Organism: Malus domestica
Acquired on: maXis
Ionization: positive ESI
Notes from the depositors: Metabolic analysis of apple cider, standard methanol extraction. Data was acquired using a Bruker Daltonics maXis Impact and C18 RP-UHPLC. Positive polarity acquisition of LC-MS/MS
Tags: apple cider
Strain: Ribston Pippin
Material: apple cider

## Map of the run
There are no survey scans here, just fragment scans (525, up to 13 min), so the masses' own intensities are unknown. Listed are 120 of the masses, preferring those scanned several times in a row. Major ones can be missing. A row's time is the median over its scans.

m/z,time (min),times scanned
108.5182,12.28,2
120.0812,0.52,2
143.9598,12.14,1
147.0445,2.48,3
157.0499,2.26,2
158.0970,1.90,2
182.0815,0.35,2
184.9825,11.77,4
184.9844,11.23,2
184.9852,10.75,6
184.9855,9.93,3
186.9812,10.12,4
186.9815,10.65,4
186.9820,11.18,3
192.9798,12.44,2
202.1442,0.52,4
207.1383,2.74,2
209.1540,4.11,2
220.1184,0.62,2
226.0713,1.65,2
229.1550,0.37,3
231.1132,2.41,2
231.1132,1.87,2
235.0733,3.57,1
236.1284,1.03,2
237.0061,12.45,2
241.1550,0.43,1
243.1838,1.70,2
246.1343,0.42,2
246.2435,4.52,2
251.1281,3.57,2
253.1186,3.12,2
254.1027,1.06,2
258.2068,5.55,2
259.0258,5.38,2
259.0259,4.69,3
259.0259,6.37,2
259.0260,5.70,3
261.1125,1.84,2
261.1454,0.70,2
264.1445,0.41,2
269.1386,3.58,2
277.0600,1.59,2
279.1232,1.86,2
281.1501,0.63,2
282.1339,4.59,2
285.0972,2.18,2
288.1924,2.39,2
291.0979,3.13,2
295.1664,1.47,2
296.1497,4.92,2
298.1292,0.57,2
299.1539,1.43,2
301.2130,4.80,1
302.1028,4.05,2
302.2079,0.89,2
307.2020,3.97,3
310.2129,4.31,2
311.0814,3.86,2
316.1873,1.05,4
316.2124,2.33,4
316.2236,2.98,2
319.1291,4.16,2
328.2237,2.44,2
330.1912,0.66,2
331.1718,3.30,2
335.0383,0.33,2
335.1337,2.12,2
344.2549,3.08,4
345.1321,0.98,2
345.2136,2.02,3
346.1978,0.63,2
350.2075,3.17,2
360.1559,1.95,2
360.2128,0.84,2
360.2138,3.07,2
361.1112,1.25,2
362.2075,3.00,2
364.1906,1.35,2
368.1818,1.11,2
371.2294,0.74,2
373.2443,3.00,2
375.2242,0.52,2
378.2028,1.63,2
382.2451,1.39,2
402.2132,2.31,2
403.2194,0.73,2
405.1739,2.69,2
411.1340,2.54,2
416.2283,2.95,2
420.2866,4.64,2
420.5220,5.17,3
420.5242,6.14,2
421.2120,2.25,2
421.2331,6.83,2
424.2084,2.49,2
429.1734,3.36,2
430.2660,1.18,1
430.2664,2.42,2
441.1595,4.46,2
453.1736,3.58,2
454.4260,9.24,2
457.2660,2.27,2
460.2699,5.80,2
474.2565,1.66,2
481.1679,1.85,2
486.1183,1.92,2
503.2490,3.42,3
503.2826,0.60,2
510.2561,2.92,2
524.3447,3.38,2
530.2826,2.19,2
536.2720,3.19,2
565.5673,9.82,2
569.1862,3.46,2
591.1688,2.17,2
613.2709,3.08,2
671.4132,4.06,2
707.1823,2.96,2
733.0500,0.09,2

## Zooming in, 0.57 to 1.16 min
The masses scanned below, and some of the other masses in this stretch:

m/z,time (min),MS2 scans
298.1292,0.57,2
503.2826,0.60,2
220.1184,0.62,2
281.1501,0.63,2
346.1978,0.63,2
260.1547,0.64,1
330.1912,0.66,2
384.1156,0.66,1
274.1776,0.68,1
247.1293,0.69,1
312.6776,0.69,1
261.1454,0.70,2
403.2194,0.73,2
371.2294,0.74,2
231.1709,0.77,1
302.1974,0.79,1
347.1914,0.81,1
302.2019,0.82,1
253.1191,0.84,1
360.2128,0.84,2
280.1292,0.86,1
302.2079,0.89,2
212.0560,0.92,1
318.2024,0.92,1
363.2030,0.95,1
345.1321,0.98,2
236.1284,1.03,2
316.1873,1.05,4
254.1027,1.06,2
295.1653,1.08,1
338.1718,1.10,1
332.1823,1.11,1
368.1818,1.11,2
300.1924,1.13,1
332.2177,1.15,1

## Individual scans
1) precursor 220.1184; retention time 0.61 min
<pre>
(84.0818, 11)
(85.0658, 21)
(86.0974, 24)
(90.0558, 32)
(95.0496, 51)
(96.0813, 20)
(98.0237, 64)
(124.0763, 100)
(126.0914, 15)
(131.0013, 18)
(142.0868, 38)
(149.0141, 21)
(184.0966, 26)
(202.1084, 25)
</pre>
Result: [M+H]+ of C9H17NO5; best candidate, uncertain: pantothenic acid, CC(C)(CO)C(O)C(=O)NCCC(=O)O.
Chance of each structure for C9H17NO5 [M+H]+:
  pantothenic acid, CC(C)(CO)C(O)C(=O)NCCC(=O)O, p=0.64
  3-[(3,5-dihydroxy-3-methylpentanoyl)amino]propanoic acid, CC(O)(CCO)CC(=O)NCCC(=O)O, p=0.08
  3-[(2,4-dihydroxy-4-methylpentanoyl)amino]propanoic acid, CC(C)(O)CC(O)C(=O)NCCC(=O)O, p=0.04
  3-[(2,5-dihydroxy-4-methylpentanoyl)amino]propanoic acid, CC(CO)CC(O)C(=O)NCCC(=O)O, p=0.04
  not listed, p=0.20
Peaks:
  202.1084: C9H16NO4+ (H2O lost)
  184.0966: C9H14NO3+ (2 H2O lost)
  142.0868: C7H12NO2+ (C2H6O3 lost)
  126.0914: C7H12NO+ (C2H6O4 lost)
  124.0763: C7H10NO+
  98.0237: C4H4NO2+
  96.0813: C6H10N+
  95.0496: C6H7O+
  90.0558: C3H8NO2+
  86.0974: C5H12N+
  85.0658: C5H9O+
  84.0818: C5H10N+

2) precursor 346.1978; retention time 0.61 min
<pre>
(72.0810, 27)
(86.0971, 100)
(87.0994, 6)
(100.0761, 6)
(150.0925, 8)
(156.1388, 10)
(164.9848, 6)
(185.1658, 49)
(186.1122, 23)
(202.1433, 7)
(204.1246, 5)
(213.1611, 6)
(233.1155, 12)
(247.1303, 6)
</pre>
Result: [M+H]+ of C15H27N3O6; a weak lead is Leu-Asp-Val, CC(C)CC(N)C(=O)NC(CC(=O)O)C(=O)NC(C(=O)O)C(C)C or something close to it.
Peaks:
  247.1303: C10H19N2O5+ (C5H9NO lost)
  213.1611: C11H21N2O2+
  204.1246: C9H18NO4+
  186.1122: C9H16NO3+
  185.1658: C10H21N2O+
  156.1388: C9H18NO+
  150.0925: C9H12NO+
  100.0761: C5H10NO+
  86.0971: C5H12N+
  72.0810: C4H10N+

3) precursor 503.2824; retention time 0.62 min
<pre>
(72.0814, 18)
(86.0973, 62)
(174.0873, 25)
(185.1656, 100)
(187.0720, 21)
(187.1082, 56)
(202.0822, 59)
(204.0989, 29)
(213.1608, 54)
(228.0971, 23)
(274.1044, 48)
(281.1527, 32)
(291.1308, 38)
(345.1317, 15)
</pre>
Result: C21H39N6O8+; most likely C21H38N6O8 as [M+H]+. No structure assigned.
Peaks:
  345.1317: C14H21N2O8+
  291.1308: C10H19N4O6+
  274.1044: C10H16N3O6+
  228.0971: C7H12N6O3+•
  213.1608: C11H21N2O2+
  204.0989: C7H14N3O4+
  202.0822: C7H12N3O4+
  187.1082: C8H15N2O3+
  187.0720: C7H11N2O4+
  185.1656: C10H21N2O+
  174.0873: C6H12N3O3+
  86.0973: C5H12N+
  72.0814: C4H10N+

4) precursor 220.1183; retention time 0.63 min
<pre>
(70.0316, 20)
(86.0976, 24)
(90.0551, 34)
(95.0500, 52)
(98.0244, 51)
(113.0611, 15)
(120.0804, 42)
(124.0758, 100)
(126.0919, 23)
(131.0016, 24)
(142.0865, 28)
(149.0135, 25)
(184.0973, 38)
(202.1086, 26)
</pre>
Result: [M+H]+ of C9H17NO5; best candidate, uncertain: pantothenic acid, CC(C)(CO)C(O)C(=O)NCCC(=O)O.
Chance of each structure for C9H17NO5 [M+H]+:
  pantothenic acid, CC(C)(CO)C(O)C(=O)NCCC(=O)O, p=0.64
  3-[(3,5-dihydroxy-3-methylpentanoyl)amino]propanoic acid, CC(O)(CCO)CC(=O)NCCC(=O)O, p=0.08
  3-[(2,4-dihydroxy-4-methylpentanoyl)amino]propanoic acid, CC(C)(O)CC(O)C(=O)NCCC(=O)O, p=0.04
  3-[(2,5-dihydroxy-4-methylpentanoyl)amino]propanoic acid, CC(CO)CC(O)C(=O)NCCC(=O)O, p=0.04
  not listed, p=0.20
Peaks:
  202.1086: C9H16NO4+ (H2O lost)
  184.0973: C9H14NO3+ (2 H2O lost)
  142.0865: C7H12NO2+ (C2H6O3 lost)
  126.0919: C7H12NO+ (C2H6O4 lost)
  124.0758: C7H10NO+
  120.0804: C8H10N+
  98.0244: C4H4NO2+
  95.0500: C6H7O+
  90.0551: C3H8NO2+
  86.0976: C5H12N+

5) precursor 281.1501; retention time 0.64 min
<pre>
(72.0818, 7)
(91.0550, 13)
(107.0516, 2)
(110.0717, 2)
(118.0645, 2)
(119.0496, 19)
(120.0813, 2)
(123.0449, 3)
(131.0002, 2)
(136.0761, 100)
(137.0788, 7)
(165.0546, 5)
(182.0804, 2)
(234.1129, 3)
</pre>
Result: C14H20N2O4, [M+H]+: Tyrosyl-Valine or an isomer (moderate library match). CC(C)C(NC(=O)C(N)Cc1ccc(O)cc1)C(=O)O. Class: Carboxylic acids and derivatives.
Peaks:
  165.0546: C9H9O3+
  136.0761: C8H10NO+
  119.0496: C8H7O+
  91.0550: C7H7+
  72.0818: C4H10N+

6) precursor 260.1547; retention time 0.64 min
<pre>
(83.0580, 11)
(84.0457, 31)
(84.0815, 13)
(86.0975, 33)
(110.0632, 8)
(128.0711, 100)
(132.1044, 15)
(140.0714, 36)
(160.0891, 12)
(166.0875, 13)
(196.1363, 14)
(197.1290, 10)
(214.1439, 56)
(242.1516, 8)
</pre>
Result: By mass alone: 84.0815 C5H10N+.

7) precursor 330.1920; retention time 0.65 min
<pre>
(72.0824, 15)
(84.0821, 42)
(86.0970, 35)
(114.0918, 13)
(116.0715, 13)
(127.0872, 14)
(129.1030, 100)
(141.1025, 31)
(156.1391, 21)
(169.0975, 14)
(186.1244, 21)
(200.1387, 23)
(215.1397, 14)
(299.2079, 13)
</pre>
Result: By mass alone: 169.0975 C8H13N2O2+, 156.1391 C9H18NO+, 141.1025 C7H13N2O+, 129.1030 C6H13N2O+, 127.0872 C6H11N2O+, 116.0715 C5H10NO2+, 114.0918 C6H12NO+, 86.0970 C5H12N+. Possible markers: 86.0970 (leucine or isoleucine immonium).

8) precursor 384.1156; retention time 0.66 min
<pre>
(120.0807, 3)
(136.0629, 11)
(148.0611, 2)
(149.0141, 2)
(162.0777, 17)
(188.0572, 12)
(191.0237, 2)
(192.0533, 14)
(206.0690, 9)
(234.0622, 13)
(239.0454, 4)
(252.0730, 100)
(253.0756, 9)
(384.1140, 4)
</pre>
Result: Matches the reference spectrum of S-N6-succinyladenosine. Formula C14H17N5O8, ion [M+H]+, structure O=C(O)CC(Nc1ncnc2c1ncn2C1OC(CO)C(O)C1O)C(=O)O. Class: Nucleosides, nucleotides, and analogues / Purine nucleosides.
Peaks:
  384.1140: precursor
  252.0730: C9H10N5O4+ from *n1cnc2c(NC(CC(=O)O)C(=O)O)ncnc21
  188.0572: C8H6N5O+
  162.0777: C7H8N5+
  148.0611: C5H10NO4+
  136.0629: C5H6N5+ protonated adenine

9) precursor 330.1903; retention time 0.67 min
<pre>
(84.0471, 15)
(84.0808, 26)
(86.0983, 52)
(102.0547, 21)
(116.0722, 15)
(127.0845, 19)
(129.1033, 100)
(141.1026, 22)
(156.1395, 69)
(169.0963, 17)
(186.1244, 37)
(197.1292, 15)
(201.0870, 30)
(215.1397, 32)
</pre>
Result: Ion formula probably C16H28NO6+. This spectrum alone may not be enough to confirm it. Some main peaks are unassigned, so the spectrum may be mixed.

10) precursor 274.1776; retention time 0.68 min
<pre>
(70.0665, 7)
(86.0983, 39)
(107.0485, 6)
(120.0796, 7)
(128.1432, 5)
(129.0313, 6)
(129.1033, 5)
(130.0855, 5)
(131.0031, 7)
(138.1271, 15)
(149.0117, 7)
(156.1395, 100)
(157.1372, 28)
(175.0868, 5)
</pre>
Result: By mass alone: 156.1395 C9H18NO+, 129.1033 C6H13N2O+, 128.1432 C8H18N+.

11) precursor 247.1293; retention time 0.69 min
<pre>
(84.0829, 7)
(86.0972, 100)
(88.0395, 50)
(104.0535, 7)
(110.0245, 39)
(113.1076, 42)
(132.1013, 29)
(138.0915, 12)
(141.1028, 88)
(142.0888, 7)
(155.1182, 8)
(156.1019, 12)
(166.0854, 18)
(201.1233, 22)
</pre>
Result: Tentative: aspartylleucine (C10H18N2O5, [M+H]+), O=C(NC(CC(C)C)C(=O)O)C(N)CC(=O)O, or a close isomer. (Carboxylic acids and derivatives).
Peaks:
  201.1233: C9H17N2O3+ (CH2O2 lost)
  156.1019: C8H14NO2+ (C2H5NO3 lost)
  155.1182: C8H15N2O+ (C2H4O4 lost)
  141.1028: C7H13N2O+
  113.1076: C6H13N2+
  110.0245: C5H4NO2+
  88.0395: C3H6NO2+
  86.0972: C5H12N+

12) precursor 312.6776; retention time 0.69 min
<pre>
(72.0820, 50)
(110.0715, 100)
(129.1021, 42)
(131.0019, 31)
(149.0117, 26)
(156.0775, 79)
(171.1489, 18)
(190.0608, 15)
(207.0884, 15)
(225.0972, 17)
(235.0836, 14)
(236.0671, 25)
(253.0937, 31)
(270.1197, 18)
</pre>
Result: By mass alone: 110.0715 C5H8N3+. Possible markers: 110.0715 (histidine immonium).

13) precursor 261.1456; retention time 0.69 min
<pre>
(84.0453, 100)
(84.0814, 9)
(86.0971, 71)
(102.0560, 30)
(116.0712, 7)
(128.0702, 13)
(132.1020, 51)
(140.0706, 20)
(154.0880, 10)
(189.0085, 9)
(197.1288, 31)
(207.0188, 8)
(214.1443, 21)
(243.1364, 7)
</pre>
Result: C11H21N2O5+; most likely C11H20N2O5 as [M+H]+. No structure assigned. Likely class: Carboxylic acids and derivatives.
Chance of each structure for C11H20N2O5 [M+H]+:
  Glu-Leu, CC(C)CC(NC(=O)C(N)CCC(=O)O)C(=O)O, p=0.50
  glutamylisoleucine, CCC(C)C(NC(=O)C(N)CCC(=O)O)C(=O)O, p=0.04
  not listed, p=0.46
Peaks:
  197.1288: C10H17N2O2+ (CH2O2 + H2O lost)
  140.0706: C7H10NO2+
  132.1020: C6H14NO2+
  128.0702: C6H10NO2+
  116.0712: C5H10NO2+
  102.0560: C4H8NO2+
  86.0971: C5H12N+
  84.0814: C5H10N+
  84.0453: C4H6NO+

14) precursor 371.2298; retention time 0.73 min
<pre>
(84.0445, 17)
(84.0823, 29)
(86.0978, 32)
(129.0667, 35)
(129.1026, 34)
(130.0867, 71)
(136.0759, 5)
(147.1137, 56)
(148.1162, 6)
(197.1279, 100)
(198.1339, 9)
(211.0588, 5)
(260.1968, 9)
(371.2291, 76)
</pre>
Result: Composition C17H31N4O5+; not identified further. Likely class: Polypeptides.
Chance of each structure:
  Pyroglutamylisoleucyllysine, CCC(C)C(NC(=O)C1CCC(=O)N1)C(=O)NC(CCCCN)C(=O)O as [M+H]+, p=0.21
  PyroGlu-Leu-Lys, CC(C)CC(NC(=O)C1CCC(=O)N1)C(=O)NC(CCCCN)C(=O)O as [M+H]+, p=0.07
  glutamylisoleucyllysine, CCC(C)C(NC(=O)C(N)CCC(=O)O)C(=O)NC(CCCCN)C(=O)O as [M+H-H2O]+, p=0.04
  glutamylleucyllysine, CC(C)CC(NC(=O)C(N)CCC(=O)O)C(=O)NC(CCCCN)C(=O)O as [M+H-H2O]+, p=0.04
  not listed, p=0.64
Peaks:
  371.2291: precursor
  260.1968: C12H26N3O3+
  147.1137: C6H15N2O2+
  136.0759: C8H10NO+
  130.0867: C6H12NO2+
  129.1026: C6H13N2O+
  129.0667: C5H9N2O2+
  84.0445: C4H6NO+

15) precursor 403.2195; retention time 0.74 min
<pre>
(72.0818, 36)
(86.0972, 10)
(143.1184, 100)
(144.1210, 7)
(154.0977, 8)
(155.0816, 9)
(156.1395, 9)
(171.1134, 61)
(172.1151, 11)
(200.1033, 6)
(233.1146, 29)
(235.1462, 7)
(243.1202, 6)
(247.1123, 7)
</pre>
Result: C17H31N4O7+; most likely C17H30N4O7 as [M+H]+. No structure assigned.
Peaks:
  243.1202: C7H19N2O7+
  233.1146: C9H17N2O5+
  200.1033: C8H14N3O3+
  171.1134: C8H15N2O2+
  156.1395: C9H18NO+
  155.0816: C7H11N2O2+
  154.0977: C7H12N3O+
  143.1184: C7H15N2O+
  86.0972: C5H12N+
  72.0818: C4H10N+

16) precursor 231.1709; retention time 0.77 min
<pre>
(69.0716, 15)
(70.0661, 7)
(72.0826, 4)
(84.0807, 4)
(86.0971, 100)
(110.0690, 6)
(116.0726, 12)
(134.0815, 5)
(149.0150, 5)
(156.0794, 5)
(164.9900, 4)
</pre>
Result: [M+H]+ of C11H22N2O3; a weak lead is H-Ile-Val-OH, CCC(C)C(N)C(=O)NC(C(=O)O)C(C)C or something close to it. Likely class: Carboxylic acids and derivatives.
Peaks:
  134.0815: C5H12NO3+ (C6H11N lost)
  86.0971: C5H12N+
  84.0807: C5H10N+
  70.0661: C4H8N+

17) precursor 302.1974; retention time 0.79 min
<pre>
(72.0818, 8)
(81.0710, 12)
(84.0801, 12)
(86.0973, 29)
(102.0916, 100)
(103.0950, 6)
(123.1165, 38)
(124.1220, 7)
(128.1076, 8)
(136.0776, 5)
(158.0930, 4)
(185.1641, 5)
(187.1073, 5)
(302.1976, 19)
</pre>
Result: [M+H]+ of C15H27NO5; best candidate, uncertain: CC1(C)CC(OC(=O)CCC(=O)O)CC(C)(C)N1CCO. A better scan would help confirm this.
Chance of each structure for C15H27NO5 [M+H]+:
  CC1(C)CC(OC(=O)CCC(=O)O)CC(C)(C)N1CCO, p=0.58
  CC1(C)CC(O)CC(C)(C)N1CCOC(=O)CCC(=O)O, p=0.04
  CCON1C(C)(C)CC(OC(=O)CCC(=O)O)CC1(C)C, p=0.03
  CC(O)N1C(C)(C)CC(OC(=O)CCC(=O)O)CC1(C)C, p=0.03
  not listed, p=0.32
Peaks:
  302.1976: precursor
  128.1076: C7H14NO+
  123.1165: C9H15+
  102.0916: C5H12NO+
  86.0973: C5H12N+
  84.0801: C5H10N+
  81.0710: C6H9+
  72.0818: C4H10N+

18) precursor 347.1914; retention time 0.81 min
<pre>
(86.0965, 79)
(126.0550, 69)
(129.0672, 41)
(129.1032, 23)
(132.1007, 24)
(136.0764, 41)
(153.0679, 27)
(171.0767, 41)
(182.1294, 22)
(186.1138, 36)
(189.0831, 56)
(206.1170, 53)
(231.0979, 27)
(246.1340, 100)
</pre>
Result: By mass alone: 171.0767 C7H11N2O3+, 136.0764 C8H10NO+, 129.1032 C6H13N2O+, 86.0965 C5H12N+. Possible markers: 136.0764 (tyrosine immonium), 86.0965 (leucine or isoleucine immonium).

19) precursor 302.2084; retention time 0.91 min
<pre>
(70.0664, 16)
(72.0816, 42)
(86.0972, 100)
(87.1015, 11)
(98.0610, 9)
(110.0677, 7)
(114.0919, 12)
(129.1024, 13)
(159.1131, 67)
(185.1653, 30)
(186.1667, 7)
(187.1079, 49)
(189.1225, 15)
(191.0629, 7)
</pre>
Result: [M+H]+ of C14H27N3O4; a weak lead is Val-Ala-Ile, CCC(C)C(NC(=O)C(C)NC(=O)C(N)C(C)C)C(=O)O or something close to it. Likely class: Polypeptides.
Peaks:
  187.1079: C8H15N2O3+
  185.1653: C10H21N2O+
  159.1131: C7H15N2O2+
  129.1024: C6H13N2O+
  114.0919: C6H12NO+
  98.0610: C5H8NO+
  86.0972: C5H12N+
  72.0816: C4H10N+

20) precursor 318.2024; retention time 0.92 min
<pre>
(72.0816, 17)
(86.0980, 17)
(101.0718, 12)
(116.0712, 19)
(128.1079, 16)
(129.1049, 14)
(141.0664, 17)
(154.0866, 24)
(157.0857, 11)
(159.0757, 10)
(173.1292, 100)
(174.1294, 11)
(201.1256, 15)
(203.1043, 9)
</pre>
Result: C14H28N3O5+; most likely C14H27N3O5 as [M+H]+. No structure assigned. Likely class: Polypeptides.
Chance of each structure for C14H27N3O5 [M+H]+:
  Thr-Val-Val, CC(C)C(NC(=O)C(NC(=O)C(N)C(C)O)C(C)C)C(=O)O, p=0.15
  Ser-Leu-Val, CC(C)CC(NC(=O)C(N)CO)C(=O)NC(C(=O)O)C(C)C, p=0.03
  not listed, p=0.82
Peaks:
  203.1043: C8H15N2O4+
  173.1292: C8H17N2O2+
  157.0857: C8H13O3+
  154.0866: C8H12NO2+
  141.0664: C6H9N2O2+
  128.1079: C7H14NO+
  116.0712: C5H10NO2+
  101.0718: C4H9N2O+
  72.0816: C4H10N+

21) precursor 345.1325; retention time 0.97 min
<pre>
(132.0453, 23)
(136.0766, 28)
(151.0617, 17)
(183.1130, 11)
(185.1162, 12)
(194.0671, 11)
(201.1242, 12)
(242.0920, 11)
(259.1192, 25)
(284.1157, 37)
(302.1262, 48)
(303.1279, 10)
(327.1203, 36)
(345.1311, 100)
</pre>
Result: Neutral losses: HNCO to 302.1262. By mass alone: 151.0617 C6H7N4O+, 136.0766 C8H10NO+. Possible markers: 136.0766 (tyrosine immonium).

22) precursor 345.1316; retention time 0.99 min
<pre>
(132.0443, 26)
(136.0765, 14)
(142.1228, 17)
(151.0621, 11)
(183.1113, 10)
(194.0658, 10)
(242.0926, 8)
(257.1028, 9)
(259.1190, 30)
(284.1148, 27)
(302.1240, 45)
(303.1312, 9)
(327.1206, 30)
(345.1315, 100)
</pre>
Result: Neutral losses: H2O to 327.1206. By mass alone: 151.0621 C6H7N4O+, 136.0765 C8H10NO+. Possible markers: 136.0765 (tyrosine immonium).

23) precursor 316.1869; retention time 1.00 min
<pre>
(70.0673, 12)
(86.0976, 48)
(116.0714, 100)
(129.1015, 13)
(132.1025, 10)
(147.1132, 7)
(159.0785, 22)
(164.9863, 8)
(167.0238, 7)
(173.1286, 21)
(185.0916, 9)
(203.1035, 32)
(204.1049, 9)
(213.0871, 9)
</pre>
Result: C14H26N3O5+; most likely C14H25N3O5 as [M+H]+. No structure assigned. A better scan would help confirm this.
Chance of each structure for C14H25N3O5 [M+H]+:
  Ser-Pro-Ile, CCC(C)C(NC(=O)C1CCCN1C(=O)C(N)CO)C(=O)O, p=0.27
  Ser-Pro-Leu, CC(C)CC(NC(=O)C1CCCN1C(=O)C(N)CO)C(=O)O, p=0.08
  not listed, p=0.65
Peaks:
  213.0871: C9H13N2O4+
  203.1035: C8H15N2O4+
  173.1286: C8H17N2O2+
  147.1132: C6H15N2O2+
  132.1025: C6H14NO2+
  116.0714: C5H10NO2+
  86.0976: C5H12N+

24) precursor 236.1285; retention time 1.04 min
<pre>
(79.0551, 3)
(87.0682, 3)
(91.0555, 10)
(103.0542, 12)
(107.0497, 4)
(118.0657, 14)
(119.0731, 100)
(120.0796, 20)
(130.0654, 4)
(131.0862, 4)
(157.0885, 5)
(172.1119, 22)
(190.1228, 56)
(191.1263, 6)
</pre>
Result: C13H18NO3+; most likely C13H17NO3 as [M+H]+. No structure assigned. Likely class: Carboxylic acids and derivatives.
Chance of each structure for C13H17NO3 [M+H]+:
  CC(=O)C(C)NC(Cc1ccccc1)C(=O)O (in silico), p=0.19
  not listed, p=0.81
Peaks:
  190.1228: C12H16NO+ (CH2O2 lost)
  172.1119: C12H14N+ (CH2O2 + H2O lost)
  131.0862: C10H11+
  119.0731: C8H9N+•
  118.0657: C8H8N+
  107.0497: C7H7O+
  103.0542: C8H7+
  91.0555: C7H7+

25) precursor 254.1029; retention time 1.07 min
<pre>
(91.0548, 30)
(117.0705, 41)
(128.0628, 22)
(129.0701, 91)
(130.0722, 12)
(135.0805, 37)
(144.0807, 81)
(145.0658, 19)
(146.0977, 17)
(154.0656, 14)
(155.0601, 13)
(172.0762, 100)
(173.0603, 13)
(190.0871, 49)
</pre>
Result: C12H16NO5+; most likely C12H15NO5 as [M+H]+. No structure assigned.
Peaks:
  190.0871: C11H12NO2+ (CH2O2 + H2O lost)
  173.0603: C11H9O2+
  172.0762: C11H10NO+
  154.0656: C11H8N+
  146.0977: C10H12N+
  145.0658: C10H9O+
  144.0807: C10H10N+
  135.0805: C9H11O+
  129.0701: C10H9+
  128.0628: C10H8+•
  117.0705: C9H9+
  91.0548: C7H7+

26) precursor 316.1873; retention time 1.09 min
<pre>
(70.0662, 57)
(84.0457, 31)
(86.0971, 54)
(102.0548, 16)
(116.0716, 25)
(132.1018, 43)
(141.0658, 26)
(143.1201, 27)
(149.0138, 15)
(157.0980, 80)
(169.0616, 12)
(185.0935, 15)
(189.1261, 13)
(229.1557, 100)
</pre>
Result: C14H26N3O5+; most likely C14H25N3O5 as [M+H]+. No structure assigned.
Peaks:
  229.1557: C11H21N2O3+ (C3H5NO2 lost)
  189.1261: C11H15N3+•
  185.0935: C8H13N2O3+
  169.0616: C7H9N2O3+
  157.0980: C7H13N2O2+
  141.0658: C6H9N2O2+
  132.1018: C6H14NO2+
  116.0716: C5H10NO2+
  102.0548: C4H8NO2+
  86.0971: C5H12N+
  84.0457: C4H6NO+
  70.0662: C4H8N+

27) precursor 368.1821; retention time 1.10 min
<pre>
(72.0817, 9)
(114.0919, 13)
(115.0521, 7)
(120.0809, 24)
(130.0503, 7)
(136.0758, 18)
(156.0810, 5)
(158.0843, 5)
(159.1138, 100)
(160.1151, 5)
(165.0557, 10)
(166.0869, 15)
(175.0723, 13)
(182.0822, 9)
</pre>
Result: Ion formula probably C17H26N3O6+.
Peaks:
  182.0822: C9H12NO3+
  175.0723: C6H11N2O4+
  166.0869: C9H12NO2+
  165.0557: C9H9O3+
  159.1138: C7H15N2O2+
  156.0810: C11H10N+
  136.0758: C8H10NO+
  130.0503: C5H8NO3+
  120.0809: C8H10N+
  114.0919: C6H12NO+
  72.0817: C4H10N+

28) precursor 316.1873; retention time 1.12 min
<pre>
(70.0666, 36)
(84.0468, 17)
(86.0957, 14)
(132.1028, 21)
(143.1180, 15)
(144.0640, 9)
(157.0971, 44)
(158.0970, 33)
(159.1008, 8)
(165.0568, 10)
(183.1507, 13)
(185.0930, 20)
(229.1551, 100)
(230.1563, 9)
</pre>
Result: C14H26N3O5+; most likely C14H25N3O5 as [M+H]+. No structure assigned.
Peaks:
  229.1551: C11H21N2O3+ (C3H5NO2 lost)
  185.0930: C8H13N2O3+
  183.1507: C10H19N2O+
  158.0970: C11H12N+
  157.0971: C7H13N2O2+
  143.1180: C7H15N2O+
  132.1028: C6H14NO2+

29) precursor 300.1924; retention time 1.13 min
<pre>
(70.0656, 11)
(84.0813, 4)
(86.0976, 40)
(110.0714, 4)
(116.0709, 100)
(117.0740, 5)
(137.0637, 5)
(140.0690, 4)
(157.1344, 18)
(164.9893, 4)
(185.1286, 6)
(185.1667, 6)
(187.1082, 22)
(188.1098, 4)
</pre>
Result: C14H26N3O4+; most likely C14H25N3O4 as [M+H]+. No structure assigned. Likely class: Carboxylic acids and derivatives.
Chance of each structure for C14H25N3O4 [M+H]+:
  Ala-Ile-Pro, CCC(C)C(NC(=O)C(C)N)C(=O)N1CCCC1C(=O)O, p=0.11
  Ala-Leu-Pro, CC(C)CC(NC(=O)C(C)N)C(=O)N1CCCC1C(=O)O, p=0.09
  not listed, p=0.80
Peaks:
  187.1082: C8H15N2O3+
  185.1286: C9H17N2O2+
  157.1344: C8H17N2O+
  116.0709: C5H10NO2+
  86.0976: C5H12N+
  70.0656: C4H8N+

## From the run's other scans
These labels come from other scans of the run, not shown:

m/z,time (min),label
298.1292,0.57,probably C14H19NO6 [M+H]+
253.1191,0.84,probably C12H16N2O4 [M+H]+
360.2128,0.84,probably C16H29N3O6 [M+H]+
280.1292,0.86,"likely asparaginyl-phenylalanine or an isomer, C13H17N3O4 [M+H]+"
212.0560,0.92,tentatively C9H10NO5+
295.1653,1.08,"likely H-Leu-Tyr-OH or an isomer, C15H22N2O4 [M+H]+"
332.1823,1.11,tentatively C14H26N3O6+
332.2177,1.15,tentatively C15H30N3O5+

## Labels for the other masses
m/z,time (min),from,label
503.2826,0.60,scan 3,probably C21H38N6O8 [M+H]+
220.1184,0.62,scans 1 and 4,"tentatively pantothenic acid, C9H17NO5 [M+H]+"
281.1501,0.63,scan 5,"tentatively Tyrosyl-Valine or an isomer, C14H20N2O4 [M+H]+"
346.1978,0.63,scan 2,"tentatively Leu-Asp-Val or an isomer, C15H27N3O6 [M+H]+"
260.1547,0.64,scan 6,not assigned
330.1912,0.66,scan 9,tentatively C16H28NO6+ (the spectrum may be mixed)
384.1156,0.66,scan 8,"putatively S-N6-succinyladenosine, C14H17N5O8 [M+H]+"
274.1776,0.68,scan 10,not assigned
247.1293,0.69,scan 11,"tentatively aspartylleucine or an isomer, C10H18N2O5 [M+H]+"
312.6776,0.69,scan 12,not assigned
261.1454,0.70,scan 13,probably C11H20N2O5 [M+H]+
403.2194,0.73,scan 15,probably C17H30N4O7 [M+H]+
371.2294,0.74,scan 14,C17H31N4O5+
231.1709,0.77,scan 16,"tentatively H-Ile-Val-OH or an isomer, C11H22N2O3 [M+H]+"
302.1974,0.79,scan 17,"tentatively CC1(C)CC(OC(=O)CCC(=O)O)CC(C)(C)N1CCO, C15H27NO5 [M+H]+, usually a lab contaminant"
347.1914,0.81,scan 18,not assigned
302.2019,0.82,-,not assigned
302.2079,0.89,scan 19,"tentatively Val-Ala-Ile or an isomer, C14H27N3O4 [M+H]+"
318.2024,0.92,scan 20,probably C14H27N3O5 [M+H]+
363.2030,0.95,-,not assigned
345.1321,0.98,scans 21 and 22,not assigned
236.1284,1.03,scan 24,probably C13H17NO3 [M+H]+
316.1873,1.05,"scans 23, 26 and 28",probably C14H25N3O5 [M+H]+
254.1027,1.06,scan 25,probably C12H15NO5 [M+H]+
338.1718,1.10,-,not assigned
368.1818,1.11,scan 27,tentatively C17H26N3O6+
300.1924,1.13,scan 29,probably C14H25N3O4 [M+H]+